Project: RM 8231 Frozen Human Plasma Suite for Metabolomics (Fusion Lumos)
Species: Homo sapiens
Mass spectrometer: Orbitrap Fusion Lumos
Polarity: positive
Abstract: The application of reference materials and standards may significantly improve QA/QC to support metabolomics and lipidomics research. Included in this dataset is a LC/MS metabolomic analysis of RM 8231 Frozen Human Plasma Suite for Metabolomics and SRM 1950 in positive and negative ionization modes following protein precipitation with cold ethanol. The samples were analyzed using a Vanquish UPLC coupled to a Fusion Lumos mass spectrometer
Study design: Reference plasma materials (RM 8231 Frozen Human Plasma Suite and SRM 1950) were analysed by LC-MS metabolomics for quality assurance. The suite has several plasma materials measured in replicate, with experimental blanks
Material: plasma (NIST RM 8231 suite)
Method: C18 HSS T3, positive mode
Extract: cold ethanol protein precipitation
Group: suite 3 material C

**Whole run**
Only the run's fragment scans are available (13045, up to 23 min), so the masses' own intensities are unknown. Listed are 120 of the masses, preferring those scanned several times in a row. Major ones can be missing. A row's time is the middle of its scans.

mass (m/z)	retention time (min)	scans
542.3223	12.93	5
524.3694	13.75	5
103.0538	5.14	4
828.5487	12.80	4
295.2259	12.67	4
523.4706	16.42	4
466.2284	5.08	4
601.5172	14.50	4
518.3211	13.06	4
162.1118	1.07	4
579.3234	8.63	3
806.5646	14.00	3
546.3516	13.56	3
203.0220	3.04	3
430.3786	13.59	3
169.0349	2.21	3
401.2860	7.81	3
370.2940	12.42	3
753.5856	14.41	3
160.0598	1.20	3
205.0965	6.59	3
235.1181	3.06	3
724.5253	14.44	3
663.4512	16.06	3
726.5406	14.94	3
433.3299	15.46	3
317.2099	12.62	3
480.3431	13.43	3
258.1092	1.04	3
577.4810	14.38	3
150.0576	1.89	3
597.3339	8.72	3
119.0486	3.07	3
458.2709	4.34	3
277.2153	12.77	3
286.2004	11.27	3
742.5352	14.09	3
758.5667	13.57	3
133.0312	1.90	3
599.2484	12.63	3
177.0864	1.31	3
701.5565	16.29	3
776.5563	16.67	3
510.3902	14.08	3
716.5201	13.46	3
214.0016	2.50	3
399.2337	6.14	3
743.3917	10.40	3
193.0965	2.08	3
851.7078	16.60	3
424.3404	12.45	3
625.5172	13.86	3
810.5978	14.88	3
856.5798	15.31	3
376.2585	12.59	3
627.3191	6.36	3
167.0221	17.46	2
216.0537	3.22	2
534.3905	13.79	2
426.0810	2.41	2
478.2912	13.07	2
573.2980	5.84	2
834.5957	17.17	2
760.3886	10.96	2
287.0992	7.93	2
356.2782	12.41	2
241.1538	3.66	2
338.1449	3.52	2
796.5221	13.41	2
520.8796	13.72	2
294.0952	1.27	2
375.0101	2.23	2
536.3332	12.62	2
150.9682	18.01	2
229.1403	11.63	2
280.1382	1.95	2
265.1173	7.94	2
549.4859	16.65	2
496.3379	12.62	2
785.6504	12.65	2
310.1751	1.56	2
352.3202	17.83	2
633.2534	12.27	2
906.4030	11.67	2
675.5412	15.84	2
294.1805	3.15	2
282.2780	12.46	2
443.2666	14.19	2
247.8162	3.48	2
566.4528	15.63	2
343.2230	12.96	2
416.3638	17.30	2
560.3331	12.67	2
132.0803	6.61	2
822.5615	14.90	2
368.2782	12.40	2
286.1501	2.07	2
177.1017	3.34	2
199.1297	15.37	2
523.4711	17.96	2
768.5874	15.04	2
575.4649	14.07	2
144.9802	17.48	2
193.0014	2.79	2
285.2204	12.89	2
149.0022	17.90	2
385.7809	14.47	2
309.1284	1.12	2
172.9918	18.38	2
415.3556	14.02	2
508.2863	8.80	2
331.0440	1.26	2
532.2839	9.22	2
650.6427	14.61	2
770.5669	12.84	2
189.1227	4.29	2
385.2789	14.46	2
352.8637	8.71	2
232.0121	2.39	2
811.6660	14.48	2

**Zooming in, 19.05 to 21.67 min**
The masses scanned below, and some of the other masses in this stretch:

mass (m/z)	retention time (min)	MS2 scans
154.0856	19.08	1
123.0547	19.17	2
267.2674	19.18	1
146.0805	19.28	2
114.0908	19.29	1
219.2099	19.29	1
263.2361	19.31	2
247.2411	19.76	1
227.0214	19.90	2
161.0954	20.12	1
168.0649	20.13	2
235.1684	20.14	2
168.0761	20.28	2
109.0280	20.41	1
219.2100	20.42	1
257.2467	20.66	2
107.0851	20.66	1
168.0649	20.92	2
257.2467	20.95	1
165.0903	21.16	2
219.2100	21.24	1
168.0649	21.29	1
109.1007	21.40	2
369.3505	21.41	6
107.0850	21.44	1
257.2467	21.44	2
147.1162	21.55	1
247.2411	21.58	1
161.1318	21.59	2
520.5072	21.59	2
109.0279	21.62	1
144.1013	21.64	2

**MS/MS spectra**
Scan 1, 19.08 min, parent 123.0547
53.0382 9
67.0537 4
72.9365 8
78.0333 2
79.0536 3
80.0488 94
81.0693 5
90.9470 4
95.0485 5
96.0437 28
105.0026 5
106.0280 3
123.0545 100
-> [M+H]+ of Nicotinamide (C6H6N2O); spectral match. NC(=O)c1cccnc1 Could also be Isonicotinamide (NC(=O)c1ccncc1).
Peaks: m/z 53.0382 C4H5+; m/z 78.0333 C5H4N+; m/z 80.0488 C5H6N+; m/z 96.0437 C5H6NO+; m/z 106.0280 C6H4NO+; m/z 123.0545 precursor

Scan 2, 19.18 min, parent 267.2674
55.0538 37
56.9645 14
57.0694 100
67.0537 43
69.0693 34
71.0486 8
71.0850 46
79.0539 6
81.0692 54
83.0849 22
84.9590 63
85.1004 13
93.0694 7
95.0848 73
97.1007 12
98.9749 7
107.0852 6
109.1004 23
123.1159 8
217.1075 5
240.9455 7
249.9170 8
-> Ion formula C18H35O+; adduct and structure open. Likely class: Fatty Acyls.
Peaks: m/z 55.0538 C4H7+; m/z 57.0694 C4H9+; m/z 67.0537 C5H7+; m/z 69.0693 C5H9+; m/z 71.0486 C4H7O+; m/z 71.0850 C5H11+; m/z 79.0539 C6H7+; m/z 81.0692 C6H9+; m/z 83.0849 C6H11+; m/z 85.1004 C6H13+; m/z 93.0694 C7H9+; m/z 95.0848 C7H11+; m/z 97.1007 C7H13+; m/z 107.0852 C8H11+; m/z 109.1004 C8H13+; m/z 123.1159 C9H15+

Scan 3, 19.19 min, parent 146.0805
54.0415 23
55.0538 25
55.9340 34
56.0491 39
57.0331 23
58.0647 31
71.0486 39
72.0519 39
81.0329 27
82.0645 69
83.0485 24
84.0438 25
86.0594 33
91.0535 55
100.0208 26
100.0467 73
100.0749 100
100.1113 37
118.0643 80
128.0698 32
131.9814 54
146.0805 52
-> Ion formula C6H12NO3+; adduct and structure open. This ion alone may not settle the call.
Peaks: m/z 55.0538 C4H7+; m/z 56.0491 C3H6N+; m/z 57.0331 C3H5O+; m/z 58.0647 C3H8N+; m/z 71.0486 C4H7O+; m/z 81.0329 C5H5O+; m/z 82.0645 C5H8N+; m/z 83.0485 C5H7O+; m/z 84.0438 C4H6NO+; m/z 86.0594 C4H8NO+; m/z 100.0749 C5H10NO+; m/z 128.0698 C6H10NO2+; m/z 146.0805 precursor

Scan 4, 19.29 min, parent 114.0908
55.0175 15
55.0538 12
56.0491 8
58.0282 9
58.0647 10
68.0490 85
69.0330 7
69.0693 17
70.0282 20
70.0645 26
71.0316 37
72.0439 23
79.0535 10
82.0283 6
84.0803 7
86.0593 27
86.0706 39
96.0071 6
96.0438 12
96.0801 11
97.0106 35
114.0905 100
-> Ion formula C6H12NO+; adduct and structure open.
Candidates for C6H11NO [M+H]+, with the chance of each: Caprolactam, OC1=NCCCCC1 (0.32); 2-imino-4-methylpentanal, CC(C)CC(=N)C=O (0.05); 2-iminohexanal, CCCCC(=N)C=O (0.05); not listed (0.58)
Peaks: m/z 55.0175 C3H3O+; m/z 55.0538 C4H7+; m/z 56.0491 C3H6N+; m/z 58.0282 C2H4NO+; m/z 58.0647 C3H8N+; m/z 68.0490 C4H6N+; m/z 69.0330 C4H5O+; m/z 69.0693 C5H9+; m/z 70.0282 C3H4NO+; m/z 70.0645 C4H8N+; m/z 72.0439 C3H6NO+; m/z 79.0535 C6H7+; m/z 84.0803 C5H10N+; m/z 86.0593 C4H8NO+; m/z 96.0801 C6H10N+; m/z 114.0905 precursor

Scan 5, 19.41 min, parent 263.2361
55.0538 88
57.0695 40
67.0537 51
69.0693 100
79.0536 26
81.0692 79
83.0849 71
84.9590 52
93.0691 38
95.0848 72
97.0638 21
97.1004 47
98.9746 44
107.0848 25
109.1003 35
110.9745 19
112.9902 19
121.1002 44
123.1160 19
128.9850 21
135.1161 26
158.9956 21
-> Ion formula C18H31O+; adduct and structure open.
Candidates for C18H34O3 [M+H-2H2O]+, with the chance of each: octadec-9-eneperoxoic acid, CCCCCCCCC=CCCCCCCCC(=O)OO (0.25); not listed (0.75)
Peaks: m/z 55.0538 C4H7+; m/z 57.0695 C4H9+; m/z 67.0537 C5H7+; m/z 69.0693 C5H9+; m/z 79.0536 C6H7+; m/z 81.0692 C6H9+; m/z 83.0849 C6H11+; m/z 93.0691 C7H9+; m/z 95.0848 C7H11+; m/z 97.0638 C6H9O+; m/z 97.1004 C7H13+; m/z 107.0848 C8H11+; m/z 109.1003 C8H13+; m/z 121.1002 C9H13+; m/z 123.1160 C9H15+; m/z 135.1161 C10H15+

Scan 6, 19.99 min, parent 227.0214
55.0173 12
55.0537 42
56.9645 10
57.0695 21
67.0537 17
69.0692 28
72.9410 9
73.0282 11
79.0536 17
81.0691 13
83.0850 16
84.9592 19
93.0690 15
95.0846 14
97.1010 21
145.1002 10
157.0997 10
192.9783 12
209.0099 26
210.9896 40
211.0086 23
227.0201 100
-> Level 4: C6H11O7S+.
Peaks: m/z 55.0173 C3H3O+; m/z 55.0537 C4H7+; m/z 57.0695 C4H9+; m/z 67.0537 C5H7+; m/z 69.0692 C5H9+; m/z 73.0282 C3H5O2+; m/z 79.0536 C6H7+; m/z 192.9783 C5H5O6S+; m/z 209.0099 C6H9O6S+; m/z 210.9896 C5H7O7S+; m/z 227.0201 precursor

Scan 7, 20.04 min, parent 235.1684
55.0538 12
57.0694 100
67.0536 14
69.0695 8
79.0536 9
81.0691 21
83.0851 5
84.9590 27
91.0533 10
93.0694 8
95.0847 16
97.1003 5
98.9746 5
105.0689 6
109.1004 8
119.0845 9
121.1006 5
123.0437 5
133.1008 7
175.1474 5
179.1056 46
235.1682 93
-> Ion formula C15H23O2+; adduct and structure open.
Peaks: m/z 55.0538 C4H7+; m/z 57.0694 C4H9+; m/z 67.0536 C5H7+; m/z 69.0695 C5H9+; m/z 79.0536 C6H7+; m/z 81.0691 C6H9+; m/z 83.0851 C6H11+; m/z 91.0533 C7H7+; m/z 93.0694 C7H9+; m/z 95.0847 C7H11+; m/z 97.1003 C7H13+; m/z 105.0689 C8H9+; m/z 109.1004 C8H13+; m/z 119.0845 C9H11+; m/z 121.1006 C9H13+; m/z 123.0437 C7H7O2+; m/z 133.1008 C10H13+; m/z 175.1474 C13H19+; m/z 179.1056 C11H15O2+; m/z 235.1682 precursor

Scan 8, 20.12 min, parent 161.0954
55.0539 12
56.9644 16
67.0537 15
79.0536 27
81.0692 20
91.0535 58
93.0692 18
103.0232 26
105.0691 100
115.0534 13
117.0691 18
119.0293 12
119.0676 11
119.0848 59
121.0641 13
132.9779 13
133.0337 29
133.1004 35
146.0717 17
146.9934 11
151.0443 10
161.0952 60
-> Ion formula C11H13O+; adduct and structure open.
Peaks: m/z 55.0539 C4H7+; m/z 67.0537 C5H7+; m/z 79.0536 C6H7+; m/z 81.0692 C6H9+; m/z 91.0535 C7H7+; m/z 93.0692 C7H9+; m/z 105.0691 C8H9+; m/z 115.0534 C9H7+; m/z 117.0691 C9H9+; m/z 119.0848 C9H11+; m/z 121.0641 C8H9O+; m/z 133.1004 C10H13+; m/z 146.0717 C10H10O+•; m/z 161.0952 precursor

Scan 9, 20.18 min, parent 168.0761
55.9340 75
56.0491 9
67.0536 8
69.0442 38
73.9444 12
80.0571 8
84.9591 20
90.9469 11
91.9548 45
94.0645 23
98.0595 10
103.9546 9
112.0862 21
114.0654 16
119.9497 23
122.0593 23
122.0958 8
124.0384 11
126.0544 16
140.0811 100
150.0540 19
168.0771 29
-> Ion formula C7H10N3O2+; adduct and structure open. This ion alone may not settle the call.
Peaks: m/z 56.0491 C3H6N+; m/z 67.0536 C5H7+; m/z 69.0442 C3H5N2+; m/z 94.0645 C6H8N+; m/z 98.0595 C5H8NO+; m/z 112.0862 C5H10N3+; m/z 114.0654 C4H8N3O+; m/z 124.0384 C6H6NO2+; m/z 126.0544 C6H8NO2+; m/z 140.0811 C6H10N3O+; m/z 168.0771 precursor

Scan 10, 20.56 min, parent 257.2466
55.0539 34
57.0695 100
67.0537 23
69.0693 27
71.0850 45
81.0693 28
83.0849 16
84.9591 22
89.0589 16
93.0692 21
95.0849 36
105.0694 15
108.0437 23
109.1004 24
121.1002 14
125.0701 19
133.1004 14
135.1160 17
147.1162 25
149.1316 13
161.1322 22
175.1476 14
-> Likely formula C16H32O2 ([M+H]+, ion C16H33O2+).
Peaks: m/z 55.0539 C4H7+; m/z 57.0695 C4H9+; m/z 67.0537 C5H7+; m/z 69.0693 C5H9+; m/z 71.0850 C5H11+; m/z 81.0693 C6H9+; m/z 83.0849 C6H11+; m/z 93.0692 C7H9+; m/z 95.0849 C7H11+; m/z 109.1004 C8H13+; m/z 121.1002 C9H13+; m/z 135.1160 C10H15+

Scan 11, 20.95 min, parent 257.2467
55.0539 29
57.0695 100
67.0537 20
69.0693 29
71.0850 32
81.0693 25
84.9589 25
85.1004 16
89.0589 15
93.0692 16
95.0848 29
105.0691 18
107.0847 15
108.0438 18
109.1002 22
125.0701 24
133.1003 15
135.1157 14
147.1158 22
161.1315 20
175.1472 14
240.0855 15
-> Likely formula C16H32O2 ([M+H]+, ion C16H33O2+).
Peaks: m/z 55.0539 C4H7+; m/z 57.0695 C4H9+; m/z 67.0537 C5H7+; m/z 69.0693 C5H9+; m/z 71.0850 C5H11+; m/z 81.0693 C6H9+; m/z 85.1004 C6H13+; m/z 93.0692 C7H9+; m/z 95.0848 C7H11+; m/z 107.0847 C8H11+; m/z 109.1002 C8H13+; m/z 135.1157 C10H15+

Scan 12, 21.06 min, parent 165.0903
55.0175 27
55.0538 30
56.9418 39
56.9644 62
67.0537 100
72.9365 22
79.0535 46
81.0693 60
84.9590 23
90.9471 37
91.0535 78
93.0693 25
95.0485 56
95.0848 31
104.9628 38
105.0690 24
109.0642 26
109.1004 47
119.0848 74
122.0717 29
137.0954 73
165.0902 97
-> Ion formula C10H13O2+; adduct and structure open.
Candidates, with the chance of each: CC1=C2CCC(C)C=C2OC1=O as [M+H]+ (0.15); 3-(5-propylfuran-2-yl)propanoic acid, CCCc1ccc(CCC(=O)O)o1 as [M+H-H2O]+ (0.03); not listed (0.82)
Peaks: m/z 55.0175 C3H3O+; m/z 55.0538 C4H7+; m/z 67.0537 C5H7+; m/z 79.0535 C6H7+; m/z 81.0693 C6H9+; m/z 91.0535 C7H7+; m/z 93.0693 C7H9+; m/z 95.0485 C6H7O+; m/z 95.0848 C7H11+; m/z 105.0690 C8H9+; m/z 109.0642 C7H9O+; m/z 109.1004 C8H13+; m/z 119.0848 C9H11+; m/z 122.0717 C8H10O+•; m/z 137.0954 C9H13O+; m/z 165.0902 precursor

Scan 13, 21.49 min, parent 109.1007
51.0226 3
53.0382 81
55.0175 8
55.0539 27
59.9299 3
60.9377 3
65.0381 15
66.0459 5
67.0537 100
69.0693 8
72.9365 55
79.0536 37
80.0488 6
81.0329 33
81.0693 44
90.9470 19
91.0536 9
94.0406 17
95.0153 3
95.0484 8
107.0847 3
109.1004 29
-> Ion formula C8H13+; adduct and structure open. Possibly formed in the source.
Peaks: m/z 53.0382 C4H5+; m/z 55.0539 C4H7+; m/z 65.0381 C5H5+; m/z 67.0537 C5H7+; m/z 69.0693 C5H9+; m/z 79.0536 C6H7+; m/z 81.0693 C6H9+; m/z 109.1004 precursor

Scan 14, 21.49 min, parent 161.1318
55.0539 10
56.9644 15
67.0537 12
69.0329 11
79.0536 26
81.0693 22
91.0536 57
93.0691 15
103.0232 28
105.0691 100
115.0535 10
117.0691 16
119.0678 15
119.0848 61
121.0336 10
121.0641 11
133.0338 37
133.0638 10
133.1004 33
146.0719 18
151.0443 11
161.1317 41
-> Ion formula C12H17+; adduct and structure open.
Peaks: m/z 55.0539 C4H7+; m/z 67.0537 C5H7+; m/z 79.0536 C6H7+; m/z 81.0693 C6H9+; m/z 91.0536 C7H7+; m/z 93.0691 C7H9+; m/z 105.0691 C8H9+; m/z 117.0691 C9H9+; m/z 119.0848 C9H11+; m/z 133.1004 C10H13+; m/z 161.1317 precursor

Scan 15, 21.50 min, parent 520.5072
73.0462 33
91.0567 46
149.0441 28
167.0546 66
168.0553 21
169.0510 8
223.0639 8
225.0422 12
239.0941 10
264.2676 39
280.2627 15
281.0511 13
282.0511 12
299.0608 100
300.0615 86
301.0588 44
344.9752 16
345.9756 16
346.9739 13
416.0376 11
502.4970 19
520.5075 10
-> Cer 18:1;O2/16:0, C34H67NO3, [M+H-H2O]+; ceramide by its class-specific fragments.
Peaks: m/z 264.2676 C18H34N+; m/z 520.5075 precursor

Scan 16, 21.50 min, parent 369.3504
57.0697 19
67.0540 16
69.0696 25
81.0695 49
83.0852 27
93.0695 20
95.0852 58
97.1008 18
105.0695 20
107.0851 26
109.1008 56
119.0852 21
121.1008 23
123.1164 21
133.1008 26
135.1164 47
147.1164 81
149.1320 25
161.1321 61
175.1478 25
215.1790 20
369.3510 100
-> Ion formula C27H45+; adduct and structure open. Likely class: Steroids and steroid derivatives.
Candidates, with the chance of each: Cholestan-3-One, CC(C)CCCC(C)C1CCC2C3CCC4CC(=O)CCC4(C)C3CCC12C as [M+H-H2O]+ (0.18); 5-beta-cholestan-3-beta,6-beta-diol, CC(C)CCCC(C)C1CCC2C3CC(O)C4CC(O)CCC4(C)C3CCC12C as [M+H-2H2O]+ (0.07); 5beta-cholestane-3alpha,7alpha-diol, CC(C)CCCC(C)C1CCC2C3C(O)CC4CC(O)CCC4(C)C3CCC12C as [M+H-2H2O]+ (0.06); 5alpha-Hydroxycholesterol, CC(C)CCCC(C)C1CCC2C3CCC4(O)CC(O)CCC4(C)C3CCC12C as [M+H-2H2O]+ (0.06); CC(C)CCCC(C)C1CCC2C3CCC4CC(O)CC(O)C4(C)C3CCC12C as [M+H-2H2O]+ (0.05); not listed (0.58)
Peaks: m/z 57.0697 C4H9+; m/z 67.0540 C5H7+; m/z 69.0696 C5H9+; m/z 81.0695 C6H9+; m/z 83.0852 C6H11+; m/z 93.0695 C7H9+; m/z 95.0852 C7H11+; m/z 97.1008 C7H13+; m/z 105.0695 C8H9+; m/z 107.0851 C8H11+; m/z 109.1008 C8H13+; m/z 119.0852 C9H11+; m/z 121.1008 C9H13+; m/z 123.1164 C9H15+; m/z 133.1008 C10H13+; m/z 135.1164 C10H15+; m/z 147.1164 C11H15+; m/z 149.1320 C11H17+; m/z 161.1321 C12H17+; m/z 175.1478 C13H19+; m/z 215.1790 C16H23+; m/z 369.3510 precursor

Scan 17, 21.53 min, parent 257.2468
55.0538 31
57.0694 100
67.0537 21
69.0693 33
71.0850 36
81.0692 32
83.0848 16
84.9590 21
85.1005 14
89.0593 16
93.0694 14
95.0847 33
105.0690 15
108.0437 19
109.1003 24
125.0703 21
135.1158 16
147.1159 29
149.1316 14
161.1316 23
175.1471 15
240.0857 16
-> Ion formula C16H33O2+; adduct and structure open.
Candidates for C16H32O2 [M+H]+, with the chance of each: Palmitic acid, CCCCCCCCCCCCCCCC(=O)O (0.07); not listed (0.93)
Peaks: m/z 55.0538 C4H7+; m/z 57.0694 C4H9+; m/z 67.0537 C5H7+; m/z 69.0693 C5H9+; m/z 71.0850 C5H11+; m/z 81.0692 C6H9+; m/z 83.0848 C6H11+; m/z 85.1005 C6H13+; m/z 93.0694 C7H9+; m/z 95.0847 C7H11+; m/z 109.1003 C8H13+; m/z 135.1158 C10H15+

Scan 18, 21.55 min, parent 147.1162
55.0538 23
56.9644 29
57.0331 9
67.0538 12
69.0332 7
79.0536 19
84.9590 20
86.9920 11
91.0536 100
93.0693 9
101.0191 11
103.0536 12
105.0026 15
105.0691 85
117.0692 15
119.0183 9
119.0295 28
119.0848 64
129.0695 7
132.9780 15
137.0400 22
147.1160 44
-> Ion formula C11H15+; adduct and structure open. Possibly formed in the source.
Peaks: m/z 55.0538 C4H7+; m/z 67.0538 C5H7+; m/z 79.0536 C6H7+; m/z 91.0536 C7H7+; m/z 93.0693 C7H9+; m/z 103.0536 C8H7+; m/z 105.0691 C8H9+; m/z 117.0692 C9H9+; m/z 119.0848 C9H11+; m/z 147.1160 precursor

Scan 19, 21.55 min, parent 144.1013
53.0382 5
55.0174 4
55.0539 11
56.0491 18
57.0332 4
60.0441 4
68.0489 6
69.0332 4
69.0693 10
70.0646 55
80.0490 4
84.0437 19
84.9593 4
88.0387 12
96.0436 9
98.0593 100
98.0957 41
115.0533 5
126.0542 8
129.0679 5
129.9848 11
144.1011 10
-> Ion formula C7H14NO2+; adduct and structure open.
Peaks: m/z 53.0382 C4H5+; m/z 55.0539 C4H7+; m/z 56.0491 C3H6N+; m/z 57.0332 C3H5O+; m/z 60.0441 C2H6NO+; m/z 68.0489 C4H6N+; m/z 69.0332 C4H5O+; m/z 69.0693 C5H9+; m/z 70.0646 C4H8N+; m/z 80.0490 C5H6N+; m/z 84.0437 C4H6NO+; m/z 88.0387 C3H6NO2+; m/z 96.0436 C5H6NO+; m/z 98.0593 C5H8NO+; m/z 98.0957 C6H12N+; m/z 144.1011 precursor

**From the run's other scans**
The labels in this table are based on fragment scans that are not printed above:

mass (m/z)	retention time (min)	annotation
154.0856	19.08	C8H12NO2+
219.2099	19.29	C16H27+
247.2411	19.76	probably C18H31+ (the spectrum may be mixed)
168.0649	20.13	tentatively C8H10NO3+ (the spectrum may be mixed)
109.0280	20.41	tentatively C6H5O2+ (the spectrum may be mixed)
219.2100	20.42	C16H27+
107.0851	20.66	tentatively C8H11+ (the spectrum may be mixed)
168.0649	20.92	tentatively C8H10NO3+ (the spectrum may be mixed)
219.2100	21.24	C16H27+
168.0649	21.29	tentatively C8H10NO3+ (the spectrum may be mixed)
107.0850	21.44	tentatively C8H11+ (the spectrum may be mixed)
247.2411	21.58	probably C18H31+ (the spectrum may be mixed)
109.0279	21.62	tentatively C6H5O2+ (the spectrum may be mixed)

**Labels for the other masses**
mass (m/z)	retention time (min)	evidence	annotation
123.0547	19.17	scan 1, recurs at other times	putatively Nicotinamide or an isomer, C6H6N2O [M+H]+ (perhaps background, or a peak's tail)
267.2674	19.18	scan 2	C18H35O+
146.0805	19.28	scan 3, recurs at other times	probably C6H12NO3+ (perhaps background, or a peak's tail)
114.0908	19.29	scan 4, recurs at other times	C6H12NO+ (perhaps background, or a peak's tail)
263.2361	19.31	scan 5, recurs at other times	C18H31O+ (perhaps background, or a peak's tail)
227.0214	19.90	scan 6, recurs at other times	C6H11O7S+ (perhaps background, or a peak's tail)
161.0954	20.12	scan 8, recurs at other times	C11H13O+ (perhaps background, or a peak's tail)
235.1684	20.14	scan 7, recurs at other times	C15H23O2+ (perhaps background, or a peak's tail)
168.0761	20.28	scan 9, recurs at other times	probably C7H10N3O2+ (perhaps background, or a peak's tail)
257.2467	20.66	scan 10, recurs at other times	probably C16H32O2 [M+H]+ (perhaps background, or a peak's tail)
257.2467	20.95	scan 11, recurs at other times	probably C16H32O2 [M+H]+ (perhaps background, or a peak's tail)
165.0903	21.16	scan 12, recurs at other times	C10H13O2+ (perhaps background, or a peak's tail)
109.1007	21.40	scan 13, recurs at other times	C8H13+ (perhaps background, or a peak's tail)
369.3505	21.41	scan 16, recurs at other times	C27H45+ (perhaps background, or a peak's tail)
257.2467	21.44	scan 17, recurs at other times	C16H33O2+ (perhaps background, or a peak's tail)
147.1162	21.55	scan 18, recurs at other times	C11H15+ (perhaps background, or a peak's tail)
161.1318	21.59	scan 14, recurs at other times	C12H17+ (perhaps background, or a peak's tail)
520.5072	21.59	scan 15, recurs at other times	Cer 18:1;O2/16:0, C34H67NO3 [M+H-H2O]+ (perhaps background, or a peak's tail)
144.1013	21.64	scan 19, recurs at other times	C7H14NO2+ (perhaps background, or a peak's tail)